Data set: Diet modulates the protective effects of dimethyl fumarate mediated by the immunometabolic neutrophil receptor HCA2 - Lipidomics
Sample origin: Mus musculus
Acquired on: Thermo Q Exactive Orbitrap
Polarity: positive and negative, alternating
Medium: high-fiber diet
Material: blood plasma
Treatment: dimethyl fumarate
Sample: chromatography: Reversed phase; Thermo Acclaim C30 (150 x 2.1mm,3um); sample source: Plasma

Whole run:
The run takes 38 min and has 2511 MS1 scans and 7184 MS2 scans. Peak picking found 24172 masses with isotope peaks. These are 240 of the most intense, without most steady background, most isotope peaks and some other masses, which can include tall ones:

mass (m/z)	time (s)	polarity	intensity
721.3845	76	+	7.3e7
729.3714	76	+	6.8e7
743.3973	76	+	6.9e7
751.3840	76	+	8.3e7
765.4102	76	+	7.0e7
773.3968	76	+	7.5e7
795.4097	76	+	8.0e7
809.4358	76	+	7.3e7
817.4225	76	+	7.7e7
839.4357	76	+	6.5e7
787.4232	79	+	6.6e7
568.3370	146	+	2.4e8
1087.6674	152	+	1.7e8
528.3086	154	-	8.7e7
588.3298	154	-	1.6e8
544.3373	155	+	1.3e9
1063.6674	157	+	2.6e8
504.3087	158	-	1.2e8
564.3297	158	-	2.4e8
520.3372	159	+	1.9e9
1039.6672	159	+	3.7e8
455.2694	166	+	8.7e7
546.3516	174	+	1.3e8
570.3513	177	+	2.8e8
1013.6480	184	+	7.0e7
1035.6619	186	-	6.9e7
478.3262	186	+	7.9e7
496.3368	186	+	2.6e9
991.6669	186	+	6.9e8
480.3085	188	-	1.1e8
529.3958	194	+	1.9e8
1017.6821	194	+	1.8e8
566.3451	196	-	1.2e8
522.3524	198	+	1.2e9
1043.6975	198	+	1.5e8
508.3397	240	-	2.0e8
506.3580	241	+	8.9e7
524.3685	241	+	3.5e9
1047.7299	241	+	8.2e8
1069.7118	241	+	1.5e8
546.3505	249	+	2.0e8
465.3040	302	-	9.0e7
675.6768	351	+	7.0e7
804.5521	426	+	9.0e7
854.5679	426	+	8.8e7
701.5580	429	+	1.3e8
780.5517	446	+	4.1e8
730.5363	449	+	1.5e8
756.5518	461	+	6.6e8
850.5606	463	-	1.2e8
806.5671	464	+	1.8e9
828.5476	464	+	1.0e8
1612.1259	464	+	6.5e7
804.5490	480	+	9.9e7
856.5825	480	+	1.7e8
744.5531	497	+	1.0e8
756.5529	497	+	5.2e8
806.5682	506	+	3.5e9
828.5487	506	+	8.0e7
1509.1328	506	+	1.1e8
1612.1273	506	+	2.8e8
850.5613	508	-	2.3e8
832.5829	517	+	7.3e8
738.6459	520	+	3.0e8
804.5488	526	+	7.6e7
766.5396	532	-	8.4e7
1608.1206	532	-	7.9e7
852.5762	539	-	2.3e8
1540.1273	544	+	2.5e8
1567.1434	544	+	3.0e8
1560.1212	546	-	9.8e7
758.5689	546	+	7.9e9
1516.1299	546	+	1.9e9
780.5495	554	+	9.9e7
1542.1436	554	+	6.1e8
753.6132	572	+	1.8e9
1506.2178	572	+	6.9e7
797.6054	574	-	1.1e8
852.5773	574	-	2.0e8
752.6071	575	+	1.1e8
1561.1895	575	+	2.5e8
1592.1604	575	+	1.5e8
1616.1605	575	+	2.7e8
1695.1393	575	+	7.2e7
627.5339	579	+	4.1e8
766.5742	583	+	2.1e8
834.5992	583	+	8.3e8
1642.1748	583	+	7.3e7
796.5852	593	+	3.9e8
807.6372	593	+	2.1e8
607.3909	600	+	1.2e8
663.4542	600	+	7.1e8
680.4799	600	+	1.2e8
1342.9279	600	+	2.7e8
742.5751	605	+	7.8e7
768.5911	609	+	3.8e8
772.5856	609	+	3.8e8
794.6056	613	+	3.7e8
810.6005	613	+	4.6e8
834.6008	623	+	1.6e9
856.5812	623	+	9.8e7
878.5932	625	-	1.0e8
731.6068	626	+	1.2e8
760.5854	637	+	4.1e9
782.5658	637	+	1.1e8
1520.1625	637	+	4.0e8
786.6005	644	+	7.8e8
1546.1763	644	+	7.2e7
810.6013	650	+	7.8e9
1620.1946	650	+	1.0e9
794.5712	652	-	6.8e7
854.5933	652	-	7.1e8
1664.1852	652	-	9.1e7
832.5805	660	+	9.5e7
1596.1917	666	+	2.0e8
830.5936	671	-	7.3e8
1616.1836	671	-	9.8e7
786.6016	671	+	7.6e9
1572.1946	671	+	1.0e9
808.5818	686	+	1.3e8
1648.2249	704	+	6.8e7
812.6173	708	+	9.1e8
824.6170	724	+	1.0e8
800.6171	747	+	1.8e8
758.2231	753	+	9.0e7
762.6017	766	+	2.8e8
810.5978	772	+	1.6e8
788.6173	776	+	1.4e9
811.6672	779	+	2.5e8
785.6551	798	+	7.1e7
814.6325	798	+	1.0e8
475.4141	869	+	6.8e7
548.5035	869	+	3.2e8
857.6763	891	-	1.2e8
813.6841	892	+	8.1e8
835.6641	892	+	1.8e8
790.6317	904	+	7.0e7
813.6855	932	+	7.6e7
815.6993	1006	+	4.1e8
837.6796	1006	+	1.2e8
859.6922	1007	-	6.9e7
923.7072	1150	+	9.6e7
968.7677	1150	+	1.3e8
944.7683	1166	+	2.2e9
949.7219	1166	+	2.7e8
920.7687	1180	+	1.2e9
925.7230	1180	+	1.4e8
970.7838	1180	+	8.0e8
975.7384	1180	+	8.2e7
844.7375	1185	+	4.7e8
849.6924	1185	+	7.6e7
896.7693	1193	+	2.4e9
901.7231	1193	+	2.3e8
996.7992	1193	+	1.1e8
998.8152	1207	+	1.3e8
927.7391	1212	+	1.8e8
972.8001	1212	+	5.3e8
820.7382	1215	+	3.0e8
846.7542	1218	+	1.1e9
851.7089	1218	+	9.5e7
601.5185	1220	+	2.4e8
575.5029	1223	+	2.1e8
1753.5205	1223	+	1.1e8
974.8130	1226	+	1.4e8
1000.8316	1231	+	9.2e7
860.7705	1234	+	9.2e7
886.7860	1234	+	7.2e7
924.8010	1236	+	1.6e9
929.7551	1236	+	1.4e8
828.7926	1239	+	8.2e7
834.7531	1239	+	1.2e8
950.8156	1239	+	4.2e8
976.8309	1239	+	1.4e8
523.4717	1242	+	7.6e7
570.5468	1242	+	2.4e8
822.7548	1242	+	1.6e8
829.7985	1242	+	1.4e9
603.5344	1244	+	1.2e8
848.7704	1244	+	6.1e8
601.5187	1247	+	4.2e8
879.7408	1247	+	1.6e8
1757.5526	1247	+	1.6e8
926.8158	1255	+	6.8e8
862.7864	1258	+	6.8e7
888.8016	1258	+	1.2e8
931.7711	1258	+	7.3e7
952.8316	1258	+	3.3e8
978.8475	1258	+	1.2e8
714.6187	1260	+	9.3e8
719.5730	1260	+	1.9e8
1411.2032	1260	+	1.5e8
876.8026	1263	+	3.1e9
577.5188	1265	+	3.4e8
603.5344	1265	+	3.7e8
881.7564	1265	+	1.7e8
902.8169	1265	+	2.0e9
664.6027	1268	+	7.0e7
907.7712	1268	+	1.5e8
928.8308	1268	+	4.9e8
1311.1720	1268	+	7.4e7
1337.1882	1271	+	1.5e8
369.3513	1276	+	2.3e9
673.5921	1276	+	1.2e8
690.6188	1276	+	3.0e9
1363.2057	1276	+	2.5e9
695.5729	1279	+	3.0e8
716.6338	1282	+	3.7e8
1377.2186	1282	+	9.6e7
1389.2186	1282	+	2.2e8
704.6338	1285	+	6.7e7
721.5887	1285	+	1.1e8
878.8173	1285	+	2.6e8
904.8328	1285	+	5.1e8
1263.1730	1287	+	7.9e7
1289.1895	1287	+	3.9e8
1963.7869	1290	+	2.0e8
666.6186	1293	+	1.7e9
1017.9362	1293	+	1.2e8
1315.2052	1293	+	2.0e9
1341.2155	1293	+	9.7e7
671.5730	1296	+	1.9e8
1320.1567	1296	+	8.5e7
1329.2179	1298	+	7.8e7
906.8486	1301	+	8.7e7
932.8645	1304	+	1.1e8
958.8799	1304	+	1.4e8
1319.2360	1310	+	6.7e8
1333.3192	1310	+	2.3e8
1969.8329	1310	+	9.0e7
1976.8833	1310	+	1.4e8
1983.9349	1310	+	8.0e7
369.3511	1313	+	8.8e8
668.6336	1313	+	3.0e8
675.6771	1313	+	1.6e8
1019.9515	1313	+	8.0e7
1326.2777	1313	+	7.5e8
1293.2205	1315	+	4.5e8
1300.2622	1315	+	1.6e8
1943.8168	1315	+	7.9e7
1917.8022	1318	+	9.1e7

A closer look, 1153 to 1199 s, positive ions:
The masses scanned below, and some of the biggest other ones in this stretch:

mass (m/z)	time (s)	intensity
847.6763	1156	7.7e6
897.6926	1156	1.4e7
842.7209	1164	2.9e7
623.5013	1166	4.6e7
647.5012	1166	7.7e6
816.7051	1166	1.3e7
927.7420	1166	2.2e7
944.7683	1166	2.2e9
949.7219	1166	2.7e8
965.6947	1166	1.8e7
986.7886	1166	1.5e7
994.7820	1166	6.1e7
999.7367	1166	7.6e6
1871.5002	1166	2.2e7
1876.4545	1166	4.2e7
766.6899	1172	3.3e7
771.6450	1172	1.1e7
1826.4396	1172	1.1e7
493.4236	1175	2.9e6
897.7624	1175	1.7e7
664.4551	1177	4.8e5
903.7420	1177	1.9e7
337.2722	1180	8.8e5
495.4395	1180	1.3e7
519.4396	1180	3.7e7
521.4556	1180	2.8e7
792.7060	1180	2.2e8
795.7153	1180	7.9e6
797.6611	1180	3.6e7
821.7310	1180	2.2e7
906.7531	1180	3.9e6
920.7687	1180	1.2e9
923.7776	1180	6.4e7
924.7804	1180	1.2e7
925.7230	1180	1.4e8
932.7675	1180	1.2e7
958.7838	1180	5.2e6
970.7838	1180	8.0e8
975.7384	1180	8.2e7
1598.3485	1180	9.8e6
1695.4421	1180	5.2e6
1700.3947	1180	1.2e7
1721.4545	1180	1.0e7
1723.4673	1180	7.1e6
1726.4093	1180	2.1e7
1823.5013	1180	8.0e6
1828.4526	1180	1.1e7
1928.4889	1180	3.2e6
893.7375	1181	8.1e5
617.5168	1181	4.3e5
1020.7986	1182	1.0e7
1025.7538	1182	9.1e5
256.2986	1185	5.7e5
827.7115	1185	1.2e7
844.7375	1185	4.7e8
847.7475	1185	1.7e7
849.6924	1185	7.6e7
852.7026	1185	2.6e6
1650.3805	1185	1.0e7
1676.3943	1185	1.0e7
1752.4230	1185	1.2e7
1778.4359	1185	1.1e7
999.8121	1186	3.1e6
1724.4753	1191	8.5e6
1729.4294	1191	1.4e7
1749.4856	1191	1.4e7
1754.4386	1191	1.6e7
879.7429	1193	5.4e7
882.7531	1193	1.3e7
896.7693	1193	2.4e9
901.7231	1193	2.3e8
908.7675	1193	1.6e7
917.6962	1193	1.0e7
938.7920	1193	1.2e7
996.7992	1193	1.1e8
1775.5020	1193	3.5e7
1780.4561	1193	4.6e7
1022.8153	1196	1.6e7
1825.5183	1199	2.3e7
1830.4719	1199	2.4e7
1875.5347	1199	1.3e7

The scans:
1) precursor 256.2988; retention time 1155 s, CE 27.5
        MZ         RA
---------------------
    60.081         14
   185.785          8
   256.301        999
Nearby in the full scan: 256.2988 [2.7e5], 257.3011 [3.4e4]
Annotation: [M]+ of C17H38N; a weak lead is Trimethyltetradecylammonium, CCCCCCCCCCCCCC[N+](C)(C)C or something close to it. Estimated probability 0.54. Likely class: Organonitrogen compounds. This scan alone may not settle the call.
Possible structures for C17H38N [M]+ (probability):
- Trimethyltetradecylammonium, CCCCCCCCCCCCCC[N+](C)(C)C, p=40%
- other, p=60%
Fragment ions:
- 60.081 C3H10N+
- 256.301 C17H38N+ precursor

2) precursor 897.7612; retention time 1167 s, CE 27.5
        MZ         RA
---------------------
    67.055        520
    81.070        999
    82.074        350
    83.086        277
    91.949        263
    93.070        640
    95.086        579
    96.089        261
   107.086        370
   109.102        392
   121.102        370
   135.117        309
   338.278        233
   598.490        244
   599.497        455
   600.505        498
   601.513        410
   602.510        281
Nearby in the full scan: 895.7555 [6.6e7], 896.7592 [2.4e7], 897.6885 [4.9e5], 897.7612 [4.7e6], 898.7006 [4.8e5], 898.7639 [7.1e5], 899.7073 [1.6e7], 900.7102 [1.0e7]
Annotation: Composition C56H101N2O6+; not identified further. Another ion of the same compound would help confirm this. Estimated probability 0.92.
Fragment ions:
- 67.055 C5H7+
- 81.070 C6H9+
- 83.086 C6H11+
- 93.070 C7H9+
- 95.086 C7H11+
- 107.086 C8H11+
- 109.102 C8H13+
- 121.102 C9H13+
- 135.117 C10H15+
- 599.497 C34H67N2O6+
- 600.505 C38H66NO4+
- 601.513 C34H69N2O6+

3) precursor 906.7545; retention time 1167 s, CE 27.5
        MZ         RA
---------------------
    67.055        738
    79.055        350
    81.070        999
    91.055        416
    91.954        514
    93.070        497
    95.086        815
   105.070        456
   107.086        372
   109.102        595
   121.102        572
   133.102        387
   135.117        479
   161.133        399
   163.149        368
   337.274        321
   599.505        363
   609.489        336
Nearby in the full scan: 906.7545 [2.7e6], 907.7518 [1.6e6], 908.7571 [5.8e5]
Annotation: [M+NH4]+ of TG 55:8, C58H96O6 (rule-based lipid annotation).
Fragment ions:
- 67.055 C5H7+
- 79.055 C6H7+
- 81.070 C6H9+
- 91.055 C7H7+
- 93.070 C7H9+
- 95.086 C7H11+
- 105.070 C8H9+
- 107.086 C8H11+
- 109.102 C8H13+
- 121.102 C9H13+
- 133.102 C10H13+
- 135.117 C10H15+
- 161.133 C12H17+
- 163.149 C12H19+
- 337.274 C21H37O3+
- 599.505 C39H67O4+
- 609.489 C40H65O4+

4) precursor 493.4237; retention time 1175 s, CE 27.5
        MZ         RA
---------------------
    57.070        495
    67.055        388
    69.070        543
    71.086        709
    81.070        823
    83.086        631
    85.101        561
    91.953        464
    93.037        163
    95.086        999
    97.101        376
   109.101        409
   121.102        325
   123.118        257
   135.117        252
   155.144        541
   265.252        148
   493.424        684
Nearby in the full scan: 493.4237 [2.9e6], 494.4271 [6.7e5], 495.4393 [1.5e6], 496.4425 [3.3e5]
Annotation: Composition C31H57O4+; not identified further. May be an in-source fragment. Estimated probability 0.96.
Fragment ions:
- 57.070 C4H9+
- 67.055 C5H7+
- 69.070 C5H9+
- 71.086 C5H11+
- 81.070 C6H9+
- 83.086 C6H11+
- 85.101 C6H13+
- 95.086 C7H11+
- 97.101 C7H13+
- 109.101 C8H13+
- 121.102 C9H13+
- 123.118 C9H15+
- 135.117 C10H15+
- 155.144 C10H19O+
- 265.252 C18H33O+
- 493.424 C31H57O4+ precursor

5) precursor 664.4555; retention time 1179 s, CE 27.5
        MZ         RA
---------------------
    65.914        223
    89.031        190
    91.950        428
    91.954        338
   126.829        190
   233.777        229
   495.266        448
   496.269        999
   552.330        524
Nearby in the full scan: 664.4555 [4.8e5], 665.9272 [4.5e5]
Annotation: Composition C42H64O4P+; not identified further. What was isolated is the M+1 isotope of that ion.

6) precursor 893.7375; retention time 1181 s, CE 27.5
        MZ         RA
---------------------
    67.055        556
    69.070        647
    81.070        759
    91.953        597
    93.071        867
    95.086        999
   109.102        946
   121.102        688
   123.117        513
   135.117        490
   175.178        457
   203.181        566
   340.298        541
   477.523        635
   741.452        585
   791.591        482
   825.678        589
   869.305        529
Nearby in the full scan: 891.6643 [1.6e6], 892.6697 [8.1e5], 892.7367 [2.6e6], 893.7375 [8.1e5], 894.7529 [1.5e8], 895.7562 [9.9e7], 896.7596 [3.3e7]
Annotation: Ion formula probably C57H98NO6+.

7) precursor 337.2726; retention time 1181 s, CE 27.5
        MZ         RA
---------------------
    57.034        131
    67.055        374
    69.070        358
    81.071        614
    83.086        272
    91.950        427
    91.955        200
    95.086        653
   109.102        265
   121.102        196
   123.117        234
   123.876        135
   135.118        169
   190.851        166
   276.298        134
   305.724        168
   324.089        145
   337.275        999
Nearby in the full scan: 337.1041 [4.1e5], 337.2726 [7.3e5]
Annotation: Composition C21H37O3+; not identified further. Estimated probability 0.99.
Fragment ions:
- 57.034 C3H5O+
- 67.055 C5H7+
- 69.070 C5H9+
- 81.071 C6H9+
- 83.086 C6H11+
- 95.086 C7H11+
- 109.102 C8H13+
- 121.102 C9H13+
- 123.117 C9H15+
- 135.118 C10H15+
- 337.275 C21H37O3+ precursor

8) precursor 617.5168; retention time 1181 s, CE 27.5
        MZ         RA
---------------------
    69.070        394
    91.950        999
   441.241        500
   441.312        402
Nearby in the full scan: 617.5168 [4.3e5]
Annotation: Ion formula probably C39H69O5+. This scan alone may not settle the call. Some main peaks are unassigned, so the spectrum may be mixed.

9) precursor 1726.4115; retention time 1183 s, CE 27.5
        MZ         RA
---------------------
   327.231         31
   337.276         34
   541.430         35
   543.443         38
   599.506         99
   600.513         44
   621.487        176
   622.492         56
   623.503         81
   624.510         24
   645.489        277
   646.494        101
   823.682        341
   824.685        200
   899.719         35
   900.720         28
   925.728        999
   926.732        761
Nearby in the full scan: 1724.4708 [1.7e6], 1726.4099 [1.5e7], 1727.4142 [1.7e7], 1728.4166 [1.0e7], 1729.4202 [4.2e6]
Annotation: Ion formula probably C112H189O12+. Another ion of the same compound would help confirm this. Some main peaks are unassigned, so the spectrum may be mixed.

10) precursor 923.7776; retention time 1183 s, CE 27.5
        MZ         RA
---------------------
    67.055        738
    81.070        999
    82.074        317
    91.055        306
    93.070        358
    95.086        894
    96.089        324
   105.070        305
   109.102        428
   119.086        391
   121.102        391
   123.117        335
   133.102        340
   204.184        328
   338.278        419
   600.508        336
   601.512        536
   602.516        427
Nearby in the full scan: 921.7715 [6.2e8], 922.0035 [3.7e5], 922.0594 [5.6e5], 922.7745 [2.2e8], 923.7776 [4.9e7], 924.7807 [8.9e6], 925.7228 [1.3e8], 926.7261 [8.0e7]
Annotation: Composition C58H103N2O6+; not identified further. Another ion of the same compound would help confirm this. Estimated probability 0.97.
Fragment ions:
- 67.055 C5H7+
- 81.070 C6H9+
- 91.055 C7H7+
- 93.070 C7H9+
- 95.086 C7H11+
- 105.070 C8H9+
- 109.102 C8H13+
- 119.086 C9H11+
- 121.102 C9H13+
- 123.117 C9H15+
- 133.102 C10H13+
- 601.512 C38H67NO4+•
- 602.516 C38H68NO4+

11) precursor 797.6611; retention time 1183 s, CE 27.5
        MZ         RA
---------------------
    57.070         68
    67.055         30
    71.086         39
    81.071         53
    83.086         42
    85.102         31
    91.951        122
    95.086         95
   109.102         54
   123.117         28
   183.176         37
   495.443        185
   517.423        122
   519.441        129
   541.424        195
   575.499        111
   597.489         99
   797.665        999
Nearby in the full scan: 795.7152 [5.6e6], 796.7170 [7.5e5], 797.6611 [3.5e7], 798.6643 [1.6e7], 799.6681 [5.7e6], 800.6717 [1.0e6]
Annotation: Ion C49H90NaO6+, likely [M+Na]+ of C49H90O6; structure open. Estimated probability 0.87. Likely class: Glycerolipids.
Fragment ions:
- 57.070 C4H9+
- 67.055 C5H7+
- 71.086 C5H11+
- 81.071 C6H9+
- 83.086 C6H11+
- 85.102 C6H13+
- 95.086 C7H11+
- 109.102 C8H13+
- 123.117 C9H15+
- 183.176 C12H23O+
- 541.424 C33H58NaO4+
- 575.499 C35H68NaO4+
- 597.489 C37H66NaO4+
- 797.665 C49H90NaO6+ precursor

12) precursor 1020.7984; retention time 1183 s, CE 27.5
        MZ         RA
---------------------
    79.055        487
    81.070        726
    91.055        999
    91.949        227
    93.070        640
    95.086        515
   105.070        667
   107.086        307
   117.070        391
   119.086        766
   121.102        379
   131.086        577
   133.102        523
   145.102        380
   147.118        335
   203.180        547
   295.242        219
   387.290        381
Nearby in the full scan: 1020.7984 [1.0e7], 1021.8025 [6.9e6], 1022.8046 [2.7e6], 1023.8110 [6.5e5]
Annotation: Ion C67H106NO6+, likely [M+NH4]+ of C67H102O6; structure open. Estimated probability 0.96. Likely class: Glycerolipids.
Fragment ions:
- 79.055 C6H7+
- 81.070 C6H9+
- 91.055 C7H7+
- 93.070 C7H9+
- 95.086 C7H11+
- 105.070 C8H9+
- 107.086 C8H11+
- 117.070 C9H9+
- 119.086 C9H11+
- 121.102 C9H13+
- 131.086 C10H11+
- 133.102 C10H13+
- 145.102 C11H13+
- 147.118 C11H15+
- 203.180 C15H23+
- 295.242 C22H31+
- 387.290 C25H39O3+

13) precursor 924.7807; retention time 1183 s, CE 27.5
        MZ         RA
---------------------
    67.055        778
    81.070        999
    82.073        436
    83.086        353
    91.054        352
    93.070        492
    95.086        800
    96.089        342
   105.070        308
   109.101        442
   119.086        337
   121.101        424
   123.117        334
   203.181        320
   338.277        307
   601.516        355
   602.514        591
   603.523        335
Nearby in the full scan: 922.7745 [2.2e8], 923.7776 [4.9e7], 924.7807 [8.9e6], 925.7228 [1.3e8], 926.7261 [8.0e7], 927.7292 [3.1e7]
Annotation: Small ions: 123.117 C9H15+, 121.101 C9H13+, 119.086 C9H11+, 109.101 C8H13+, 105.070 C8H9+, 95.086 C7H11+, 93.070 C7H9+, 91.054 C7H7+, 83.086 C6H11+, 81.070 C6H9+, 67.055 C5H7+.

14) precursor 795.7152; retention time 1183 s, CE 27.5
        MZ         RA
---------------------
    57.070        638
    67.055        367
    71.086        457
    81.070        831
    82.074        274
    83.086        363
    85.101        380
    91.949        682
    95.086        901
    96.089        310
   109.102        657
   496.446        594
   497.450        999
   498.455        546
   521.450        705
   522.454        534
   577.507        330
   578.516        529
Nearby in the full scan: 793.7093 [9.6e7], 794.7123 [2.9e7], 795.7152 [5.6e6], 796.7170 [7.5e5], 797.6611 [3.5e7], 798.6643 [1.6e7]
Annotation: Ion formula probably C48H95N2O6+. Another ion of the same compound would help confirm this. Estimated probability 0.67.
Fragment ions:
- 57.070 C4H9+
- 67.055 C5H7+
- 71.086 C5H11+
- 81.070 C6H9+
- 83.086 C6H11+
- 85.101 C6H13+
- 95.086 C7H11+
- 109.102 C8H13+
- 498.455 C30H60NO4+
- 522.454 C32H60NO4+
- 577.507 C36H67NO4+•
- 578.516 C36H68NO4+

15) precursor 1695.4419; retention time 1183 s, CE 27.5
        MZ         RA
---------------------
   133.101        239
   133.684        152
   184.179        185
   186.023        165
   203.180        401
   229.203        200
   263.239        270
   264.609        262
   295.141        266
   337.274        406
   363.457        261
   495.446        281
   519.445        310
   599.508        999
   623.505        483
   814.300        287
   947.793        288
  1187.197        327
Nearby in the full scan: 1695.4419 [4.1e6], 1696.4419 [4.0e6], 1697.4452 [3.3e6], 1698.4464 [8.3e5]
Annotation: Composition C108H192NO12+; not identified further. Another ion of the same compound would help confirm this.

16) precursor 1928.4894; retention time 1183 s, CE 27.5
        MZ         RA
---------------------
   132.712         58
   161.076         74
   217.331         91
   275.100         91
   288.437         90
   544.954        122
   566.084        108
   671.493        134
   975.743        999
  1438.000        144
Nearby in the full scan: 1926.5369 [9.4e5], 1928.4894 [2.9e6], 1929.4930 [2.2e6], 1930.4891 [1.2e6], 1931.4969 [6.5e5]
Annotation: Ion formula probably C126H200NaO12+. Another ion of the same compound would help confirm this. Some main peaks are unassigned, so the spectrum may be mixed.

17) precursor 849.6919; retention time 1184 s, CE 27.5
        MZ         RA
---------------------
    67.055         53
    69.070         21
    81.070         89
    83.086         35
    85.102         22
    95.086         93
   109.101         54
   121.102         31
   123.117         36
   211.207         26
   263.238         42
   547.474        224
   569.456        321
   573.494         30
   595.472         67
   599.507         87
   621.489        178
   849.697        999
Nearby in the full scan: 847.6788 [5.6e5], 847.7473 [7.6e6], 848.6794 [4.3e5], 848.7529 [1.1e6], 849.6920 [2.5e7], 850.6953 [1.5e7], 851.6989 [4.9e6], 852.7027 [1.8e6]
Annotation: Ion formula probably C53H94NaO6+.
Fragment ions:
- 67.055 C5H7+
- 69.070 C5H9+
- 81.070 C6H9+
- 83.086 C6H11+
- 85.102 C6H13+
- 95.086 C7H11+
- 109.101 C8H13+
- 121.102 C9H13+
- 123.117 C9H15+
- 211.207 C14H27O+
- 263.238 C18H31O+
- 621.489 C39H66NaO4+
- 849.697 C53H94NaO6+ precursor

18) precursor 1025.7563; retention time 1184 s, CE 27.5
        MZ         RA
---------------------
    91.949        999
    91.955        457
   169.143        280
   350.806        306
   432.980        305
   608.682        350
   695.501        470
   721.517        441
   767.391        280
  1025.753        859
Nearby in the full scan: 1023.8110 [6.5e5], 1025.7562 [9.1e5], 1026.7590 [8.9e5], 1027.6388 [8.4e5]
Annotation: Appears at about the same time as scan 12, and together they fit one molecule, C67H102O6, as [M+NH4]+ there and [M+Na]+ here. The ion is then C67H102NaO6+.

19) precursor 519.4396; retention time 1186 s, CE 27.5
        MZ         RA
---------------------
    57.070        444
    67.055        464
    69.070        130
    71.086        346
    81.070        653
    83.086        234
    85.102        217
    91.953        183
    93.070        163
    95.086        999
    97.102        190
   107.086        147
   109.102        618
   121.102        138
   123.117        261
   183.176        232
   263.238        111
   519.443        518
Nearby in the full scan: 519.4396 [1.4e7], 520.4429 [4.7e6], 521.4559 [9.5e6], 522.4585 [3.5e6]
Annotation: Elutes with scan 11, which has this ion among its fragments, so it may be a piece formed before the scan. From this scan alone: Ion formula probably C33H59O4+. Estimated probability 0.76. Likely class: Glycerolipids.
Fragment ions:
- 57.070 C4H9+
- 67.055 C5H7+
- 69.070 C5H9+
- 71.086 C5H11+
- 81.070 C6H9+
- 83.086 C6H11+
- 85.102 C6H13+
- 93.070 C7H9+
- 95.086 C7H11+
- 97.102 C7H13+
- 107.086 C8H11+
- 109.102 C8H13+
- 121.102 C9H13+
- 123.117 C9H15+
- 183.176 C12H23O+
- 263.238 C18H31O+
- 519.443 C33H59O4+ precursor

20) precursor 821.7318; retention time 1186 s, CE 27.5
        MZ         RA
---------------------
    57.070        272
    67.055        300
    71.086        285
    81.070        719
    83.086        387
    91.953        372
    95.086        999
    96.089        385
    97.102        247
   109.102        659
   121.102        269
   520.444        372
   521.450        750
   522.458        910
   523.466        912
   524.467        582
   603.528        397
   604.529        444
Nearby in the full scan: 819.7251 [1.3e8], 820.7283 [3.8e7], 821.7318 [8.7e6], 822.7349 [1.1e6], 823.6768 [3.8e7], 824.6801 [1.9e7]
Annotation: Ion formula probably C50H97N2O6+. Another ion of the same compound would help confirm this. Estimated probability 0.61.
Fragment ions:
- 57.070 C4H9+
- 67.055 C5H7+
- 71.086 C5H11+
- 81.070 C6H9+
- 83.086 C6H11+
- 95.086 C7H11+
- 97.102 C7H13+
- 109.102 C8H13+
- 121.102 C9H13+
- 521.450 C28H61N2O6+
- 524.467 C32H62NO4+
- 603.528 C38H69NO4+•
- 604.529 C38H70NO4+

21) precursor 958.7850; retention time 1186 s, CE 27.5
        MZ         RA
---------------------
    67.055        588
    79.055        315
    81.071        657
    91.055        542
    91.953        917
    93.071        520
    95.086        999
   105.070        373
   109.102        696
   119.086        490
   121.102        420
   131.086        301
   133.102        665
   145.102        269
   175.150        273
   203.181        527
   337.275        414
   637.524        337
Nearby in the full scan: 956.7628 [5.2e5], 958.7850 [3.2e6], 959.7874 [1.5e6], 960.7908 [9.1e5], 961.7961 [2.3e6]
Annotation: Ion formula probably C62H104NO6+. Estimated probability 0.77.
Fragment ions:
- 67.055 C5H7+
- 79.055 C6H7+
- 81.071 C6H9+
- 91.055 C7H7+
- 93.071 C7H9+
- 95.086 C7H11+
- 105.070 C8H9+
- 109.102 C8H13+
- 119.086 C9H11+
- 121.102 C9H13+
- 131.086 C10H11+
- 133.102 C10H13+
- 145.102 C11H13+
- 175.150 C13H19+
- 203.181 C15H23+
- 337.275 C21H37O3+

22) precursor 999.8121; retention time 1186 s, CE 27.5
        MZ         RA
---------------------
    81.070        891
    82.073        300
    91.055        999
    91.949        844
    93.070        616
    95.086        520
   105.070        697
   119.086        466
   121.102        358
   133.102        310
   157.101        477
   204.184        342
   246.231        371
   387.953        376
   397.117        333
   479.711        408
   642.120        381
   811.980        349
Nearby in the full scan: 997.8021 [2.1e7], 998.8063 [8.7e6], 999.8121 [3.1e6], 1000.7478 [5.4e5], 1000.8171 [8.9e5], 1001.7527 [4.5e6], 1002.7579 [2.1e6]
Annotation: Ion formula probably C64H107N2O6+. Another ion of the same compound would help confirm this. Estimated probability 0.72.
Fragment ions:
- 81.070 C6H9+
- 91.055 C7H7+
- 93.070 C7H9+
- 95.086 C7H11+
- 105.070 C8H9+
- 119.086 C9H11+
- 121.102 C9H13+
- 133.102 C10H13+
- 157.101 C12H13+

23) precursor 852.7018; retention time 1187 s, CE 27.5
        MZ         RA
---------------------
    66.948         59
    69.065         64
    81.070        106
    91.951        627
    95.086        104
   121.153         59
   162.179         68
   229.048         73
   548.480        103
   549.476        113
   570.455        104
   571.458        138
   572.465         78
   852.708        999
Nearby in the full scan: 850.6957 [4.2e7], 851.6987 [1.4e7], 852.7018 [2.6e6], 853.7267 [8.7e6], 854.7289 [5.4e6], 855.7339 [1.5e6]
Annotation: Ion formula probably C52H95NNaO6+. Another ion of the same compound would help confirm this. Estimated probability 0.78.
Fragment ions:
- 81.070 C6H9+
- 95.086 C7H11+
- 229.048 C11H10NaO4+
- 548.480 C36H63NNaO+
- 852.708 C52H95NNaO6+ precursor

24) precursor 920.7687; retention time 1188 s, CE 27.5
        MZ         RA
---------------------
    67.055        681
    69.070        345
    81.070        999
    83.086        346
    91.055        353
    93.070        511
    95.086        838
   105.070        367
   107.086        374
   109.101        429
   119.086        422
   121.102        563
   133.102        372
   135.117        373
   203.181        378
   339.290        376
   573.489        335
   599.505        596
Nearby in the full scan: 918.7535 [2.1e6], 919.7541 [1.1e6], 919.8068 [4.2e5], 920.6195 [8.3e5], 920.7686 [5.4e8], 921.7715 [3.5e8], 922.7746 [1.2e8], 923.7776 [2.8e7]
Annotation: Lipid: TG 56:8 (C59H98O6, [M+NH4]+). Sum composition; the individual chains are not resolved.
Fragment ions:
- 67.055 C5H7+
- 69.070 C5H9+
- 81.070 C6H9+
- 83.086 C6H11+
- 91.055 C7H7+
- 93.070 C7H9+
- 95.086 C7H11+
- 105.070 C8H9+
- 107.086 C8H11+
- 109.101 C8H13+
- 119.086 C9H11+
- 121.102 C9H13+
- 133.102 C10H13+
- 135.117 C10H15+
- 203.181 C15H23+
- 339.290 C21H39O3+
- 573.489 C37H65O4+
- 599.505 C39H67O4+

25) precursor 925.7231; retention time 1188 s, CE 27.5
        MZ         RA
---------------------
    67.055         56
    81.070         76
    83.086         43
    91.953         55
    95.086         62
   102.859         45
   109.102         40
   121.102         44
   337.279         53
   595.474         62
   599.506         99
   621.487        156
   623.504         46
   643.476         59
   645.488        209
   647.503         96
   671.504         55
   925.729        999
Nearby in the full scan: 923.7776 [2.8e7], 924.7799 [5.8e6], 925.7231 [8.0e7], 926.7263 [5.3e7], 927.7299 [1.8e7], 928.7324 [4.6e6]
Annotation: Elutes with scan 24, and the two masses fit one molecule, C59H98O6, as [M+NH4]+ there and [M+Na]+ here. So this ion is probably C59H98NaO6+.
Fragment ions:
- 67.055 C5H7+
- 81.070 C6H9+
- 83.086 C6H11+
- 95.086 C7H11+
- 109.102 C8H13+
- 121.102 C9H13+
- 925.729 C59H98NaO6+ precursor

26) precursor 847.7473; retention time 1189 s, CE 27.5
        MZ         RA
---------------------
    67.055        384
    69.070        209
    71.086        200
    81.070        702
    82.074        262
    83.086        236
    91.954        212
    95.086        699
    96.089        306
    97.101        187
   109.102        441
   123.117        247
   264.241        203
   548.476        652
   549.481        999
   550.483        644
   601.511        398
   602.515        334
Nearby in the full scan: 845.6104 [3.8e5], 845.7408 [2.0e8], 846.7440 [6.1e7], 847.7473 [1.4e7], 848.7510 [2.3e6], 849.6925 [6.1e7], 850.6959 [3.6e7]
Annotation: Ion formula probably C52H99N2O6+. Another ion of the same compound would help confirm this. Estimated probability 0.76.
Fragment ions:
- 67.055 C5H7+
- 69.070 C5H9+
- 71.086 C5H11+
- 81.070 C6H9+
- 83.086 C6H11+
- 95.086 C7H11+
- 97.101 C7H13+
- 109.102 C8H13+
- 123.117 C9H15+
- 549.481 C34H63NO4+•
- 550.483 C34H64NO4+
- 601.511 C38H67NO4+•
- 602.515 C38H68NO4+

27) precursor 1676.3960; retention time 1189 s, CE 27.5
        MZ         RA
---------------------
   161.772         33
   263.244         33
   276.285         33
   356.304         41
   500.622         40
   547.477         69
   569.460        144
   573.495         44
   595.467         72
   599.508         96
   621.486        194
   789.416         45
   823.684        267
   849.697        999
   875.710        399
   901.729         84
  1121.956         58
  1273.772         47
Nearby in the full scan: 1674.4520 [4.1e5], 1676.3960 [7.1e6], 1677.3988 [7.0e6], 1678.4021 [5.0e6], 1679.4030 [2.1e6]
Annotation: Comes out with scan 17, and together they fit one molecule, C53H94O6, as [M+Na]+ there and [2M+Na]+ here. That would make the ion C106H188NaO12+.

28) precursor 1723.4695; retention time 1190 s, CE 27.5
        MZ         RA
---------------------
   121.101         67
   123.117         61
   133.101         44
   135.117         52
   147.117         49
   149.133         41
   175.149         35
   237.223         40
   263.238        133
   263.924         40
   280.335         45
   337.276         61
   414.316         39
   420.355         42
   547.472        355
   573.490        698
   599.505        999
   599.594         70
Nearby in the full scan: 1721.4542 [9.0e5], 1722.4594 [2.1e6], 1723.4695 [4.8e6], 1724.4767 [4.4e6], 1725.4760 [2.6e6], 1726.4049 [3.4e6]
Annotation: Composition C110H196NO12+; not identified further. Another ion of the same compound would help confirm this. Some main peaks are unassigned, so the spectrum may be mixed.

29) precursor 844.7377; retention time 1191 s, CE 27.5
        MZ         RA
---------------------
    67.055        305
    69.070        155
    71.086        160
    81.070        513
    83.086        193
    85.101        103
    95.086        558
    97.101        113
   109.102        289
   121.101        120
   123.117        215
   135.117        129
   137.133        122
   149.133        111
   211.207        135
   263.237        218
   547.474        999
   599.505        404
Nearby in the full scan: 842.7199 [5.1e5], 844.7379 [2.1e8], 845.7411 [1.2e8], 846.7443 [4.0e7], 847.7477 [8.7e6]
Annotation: Appears at about the same time as scan 17, and together they fit one molecule, C53H94O6, as [M+Na]+ there and [M+NH4]+ here. Level 3: TG 50:4 | C53H94O6 | [M+NH4]+.
Fragment ions:
- 67.055 C5H7+
- 69.070 C5H9+
- 71.086 C5H11+
- 81.070 C6H9+
- 83.086 C6H11+
- 85.101 C6H13+
- 95.086 C7H11+
- 97.101 C7H13+
- 109.102 C8H13+
- 121.101 C9H13+
- 123.117 C9H15+
- 135.117 C10H15+
- 137.133 C10H17+
- 149.133 C11H17+
- 211.207 C14H27O+
- 263.237 C18H31O+
- 547.474 C35H63O4+
- 599.505 C39H67O4+

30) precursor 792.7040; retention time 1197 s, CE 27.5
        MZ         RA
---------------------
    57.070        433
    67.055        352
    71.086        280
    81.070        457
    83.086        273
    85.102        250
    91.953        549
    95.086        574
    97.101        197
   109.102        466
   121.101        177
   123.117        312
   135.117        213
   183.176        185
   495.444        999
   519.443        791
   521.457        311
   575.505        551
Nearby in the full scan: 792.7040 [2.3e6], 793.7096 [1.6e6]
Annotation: This mass peaks at the same time as that of scan 11, and the two masses fit one molecule, C49H90O6, as [M+Na]+ there and [M+NH4]+ here. [M+NH4]+ of TG 46:2, C49H90O6 (rule-based lipid annotation).
Fragment ions:
- 57.070 C4H9+
- 67.055 C5H7+
- 71.086 C5H11+
- 81.070 C6H9+
- 83.086 C6H11+
- 85.102 C6H13+
- 95.086 C7H11+
- 97.101 C7H13+
- 109.102 C8H13+
- 121.101 C9H13+
- 123.117 C9H15+
- 135.117 C10H15+
- 183.176 C12H23O+
- 495.444 C31H59O4+
- 519.443 C33H59O4+
- 521.457 C33H61O4+
- 575.505 C37H67O4+

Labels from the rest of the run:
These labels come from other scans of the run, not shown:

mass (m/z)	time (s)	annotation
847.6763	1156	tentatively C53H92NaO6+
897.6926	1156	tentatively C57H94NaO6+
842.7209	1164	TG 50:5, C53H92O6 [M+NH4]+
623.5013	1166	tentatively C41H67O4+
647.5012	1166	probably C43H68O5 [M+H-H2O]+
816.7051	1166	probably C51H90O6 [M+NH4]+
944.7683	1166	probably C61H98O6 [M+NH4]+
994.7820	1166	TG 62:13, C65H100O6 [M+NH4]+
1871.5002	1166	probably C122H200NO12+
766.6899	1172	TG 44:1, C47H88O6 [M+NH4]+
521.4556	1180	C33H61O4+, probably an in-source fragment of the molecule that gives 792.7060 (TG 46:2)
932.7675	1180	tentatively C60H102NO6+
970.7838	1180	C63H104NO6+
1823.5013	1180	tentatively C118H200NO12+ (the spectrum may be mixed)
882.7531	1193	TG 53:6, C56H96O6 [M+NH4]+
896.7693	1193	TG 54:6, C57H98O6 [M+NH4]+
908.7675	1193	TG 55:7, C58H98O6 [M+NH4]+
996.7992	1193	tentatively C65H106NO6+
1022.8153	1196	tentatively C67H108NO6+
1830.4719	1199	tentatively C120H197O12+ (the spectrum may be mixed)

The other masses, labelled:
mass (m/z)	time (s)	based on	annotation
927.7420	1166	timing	probably [M+H]+ of the molecule that gives 944.7683 (C61H98O6)
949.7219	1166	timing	probably [M+Na]+ of the molecule that gives 944.7683 (C61H98O6)
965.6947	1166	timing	probably [M+K]+ of the molecule that gives 944.7683 (C61H98O6)
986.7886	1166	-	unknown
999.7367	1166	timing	probably [M+Na]+ of the molecule that gives 994.7820 (TG 62:13)
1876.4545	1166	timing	probably [2M+Na]+ of the molecule that gives 944.7683 (C61H98O6)
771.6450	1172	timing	probably [M+Na]+ of the molecule that gives 766.6899 (TG 44:1)
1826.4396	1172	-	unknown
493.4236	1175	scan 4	probably C31H57O4+
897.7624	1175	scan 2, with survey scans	probably an isotope peak of 894.7529, and not the ion that its scan alone suggests
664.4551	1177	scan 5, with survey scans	probably an isotope peak of 663.4519
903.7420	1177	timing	probably [M+H]+ of the molecule that gives 920.7687 (TG 56:8)
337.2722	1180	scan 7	C21H37O3+
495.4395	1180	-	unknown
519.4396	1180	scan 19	tentatively C33H59O4+
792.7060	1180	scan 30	TG 46:2, C49H90O6 [M+NH4]+
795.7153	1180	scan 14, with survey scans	probably an isotope peak of 792.7060, and not the ion that its scan alone suggests
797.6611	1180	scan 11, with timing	probably [M+Na]+ of the molecule that gives 792.7060 (TG 46:2)
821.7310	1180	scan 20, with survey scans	probably an isotope peak of 818.7216, and not the ion that its scan alone suggests
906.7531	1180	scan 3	TG 55:8, C58H96O6 [M+NH4]+
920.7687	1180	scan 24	TG 56:8, C59H98O6 [M+NH4]+
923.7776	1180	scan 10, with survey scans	probably an isotope peak of 920.7687, and not the ion that its scan alone suggests
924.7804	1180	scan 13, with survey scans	probably an isotope peak of 920.7687
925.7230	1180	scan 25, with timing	probably [M+Na]+ of the molecule that gives 920.7687 (TG 56:8)
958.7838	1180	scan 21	tentatively C62H104NO6+
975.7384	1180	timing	probably [M+Na]+ of the molecule that gives 970.7838 (C63H100O6)
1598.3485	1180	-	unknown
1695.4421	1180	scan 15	probably C108H192NO12+
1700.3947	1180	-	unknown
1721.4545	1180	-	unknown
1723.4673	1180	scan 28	probably C110H196NO12+ (the spectrum may be mixed)
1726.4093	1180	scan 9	tentatively C112H189O12+ (the spectrum may be mixed)
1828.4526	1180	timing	probably [2M+Na]+ of the molecule that gives 920.7687 (TG 56:8)
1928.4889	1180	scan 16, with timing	probably [2M+Na]+ of the molecule that gives 970.7838 (C63H100O6)
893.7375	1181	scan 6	perhaps an isotope peak of C57H98NO6+
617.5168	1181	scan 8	tentatively C39H69O5+ (the spectrum may be mixed)
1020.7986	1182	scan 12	probably C67H102O6 [M+NH4]+
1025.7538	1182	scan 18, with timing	probably [M+Na]+ of the molecule that gives 1020.7986 (C67H102O6)
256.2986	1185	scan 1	tentatively Trimethyltetradecylammonium or an isomer, C17H38N [M]+, usually a lab contaminant
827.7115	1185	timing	probably [M+H]+ of the molecule that gives 844.7375 (TG 50:4)
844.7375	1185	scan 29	TG 50:4, C53H94O6 [M+NH4]+
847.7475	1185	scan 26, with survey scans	probably an isotope peak of 844.7375, and not the ion that its scan alone suggests
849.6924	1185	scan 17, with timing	probably [M+Na]+ of the molecule that gives 844.7375 (TG 50:4)
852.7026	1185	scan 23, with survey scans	probably an isotope peak of 849.6924, and not the ion that its scan alone suggests
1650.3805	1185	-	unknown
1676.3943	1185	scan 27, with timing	probably [2M+Na]+ of the molecule that gives 844.7375 (TG 50:4)
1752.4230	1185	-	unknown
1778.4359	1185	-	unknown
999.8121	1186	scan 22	tentatively C64H107N2O6+
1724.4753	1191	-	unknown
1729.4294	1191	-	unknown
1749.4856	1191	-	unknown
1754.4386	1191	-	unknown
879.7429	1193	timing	probably [M+H]+ of the molecule that gives 896.7693 (TG 54:6)
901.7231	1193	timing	probably [M+Na]+ of the molecule that gives 896.7693 (TG 54:6)
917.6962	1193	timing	probably [M+K]+ of the molecule that gives 896.7693 (TG 54:6)
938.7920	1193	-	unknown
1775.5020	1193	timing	probably [2M+NH4]+ of the molecule that gives 896.7693 (TG 54:6)
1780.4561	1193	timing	probably [2M+Na]+ of the molecule that gives 896.7693 (TG 54:6)
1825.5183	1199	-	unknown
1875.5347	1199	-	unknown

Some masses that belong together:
- At 1166 s, 2 masses probably come from one molecule, TG 62:13 (C65H100O6): 994.7820 [M+NH4]+ and 999.7367 [M+Na]+.
- At 1166 s, 5 masses probably come from one molecule, C61H98O6: 944.7683 [M+NH4]+, 927.7420 [M+H]+, 949.7219 [M+Na]+, 965.6947 [M+K]+ and 1876.4545 [2M+Na]+.
- At 1172 s, 2 masses probably come from one molecule, TG 44:1 (C47H88O6): 766.6899 [M+NH4]+ and 771.6450 [M+Na]+.
- At 1180 s, 4 masses probably come from one molecule, TG 56:8 (C59H98O6): 920.7687 [M+NH4]+, 903.7420 [M+H]+, 925.7230 [M+Na]+ and 1828.4526 [2M+Na]+.
- At 1180 s, 3 masses probably come from one molecule, TG 46:2 (C49H90O6): 792.7060 [M+NH4]+, 797.6611 [M+Na]+ and 521.4556 fragment.
- At 1180 s, 3 masses probably come from one molecule, C63H100O6: 970.7838 [M+NH4]+, 975.7384 [M+Na]+ and 1928.4889 [2M+Na]+.
- At 1182 s, 2 masses probably come from one molecule, C67H102O6: 1020.7986 [M+NH4]+ and 1025.7538 [M+Na]+.
- At 1185 s, 4 masses probably come from one molecule, TG 50:4 (C53H94O6): 844.7375 [M+NH4]+, 827.7115 [M+H]+, 849.6924 [M+Na]+ and 1676.3943 [2M+Na]+.
- At 1193 s, 6 masses probably come from one molecule, TG 54:6 (C57H98O6): 896.7693 [M+NH4]+, 879.7429 [M+H]+, 901.7231 [M+Na]+, 917.6962 [M+K]+, 1780.4561 [2M+Na]+ and 1775.5020 [2M+NH4]+.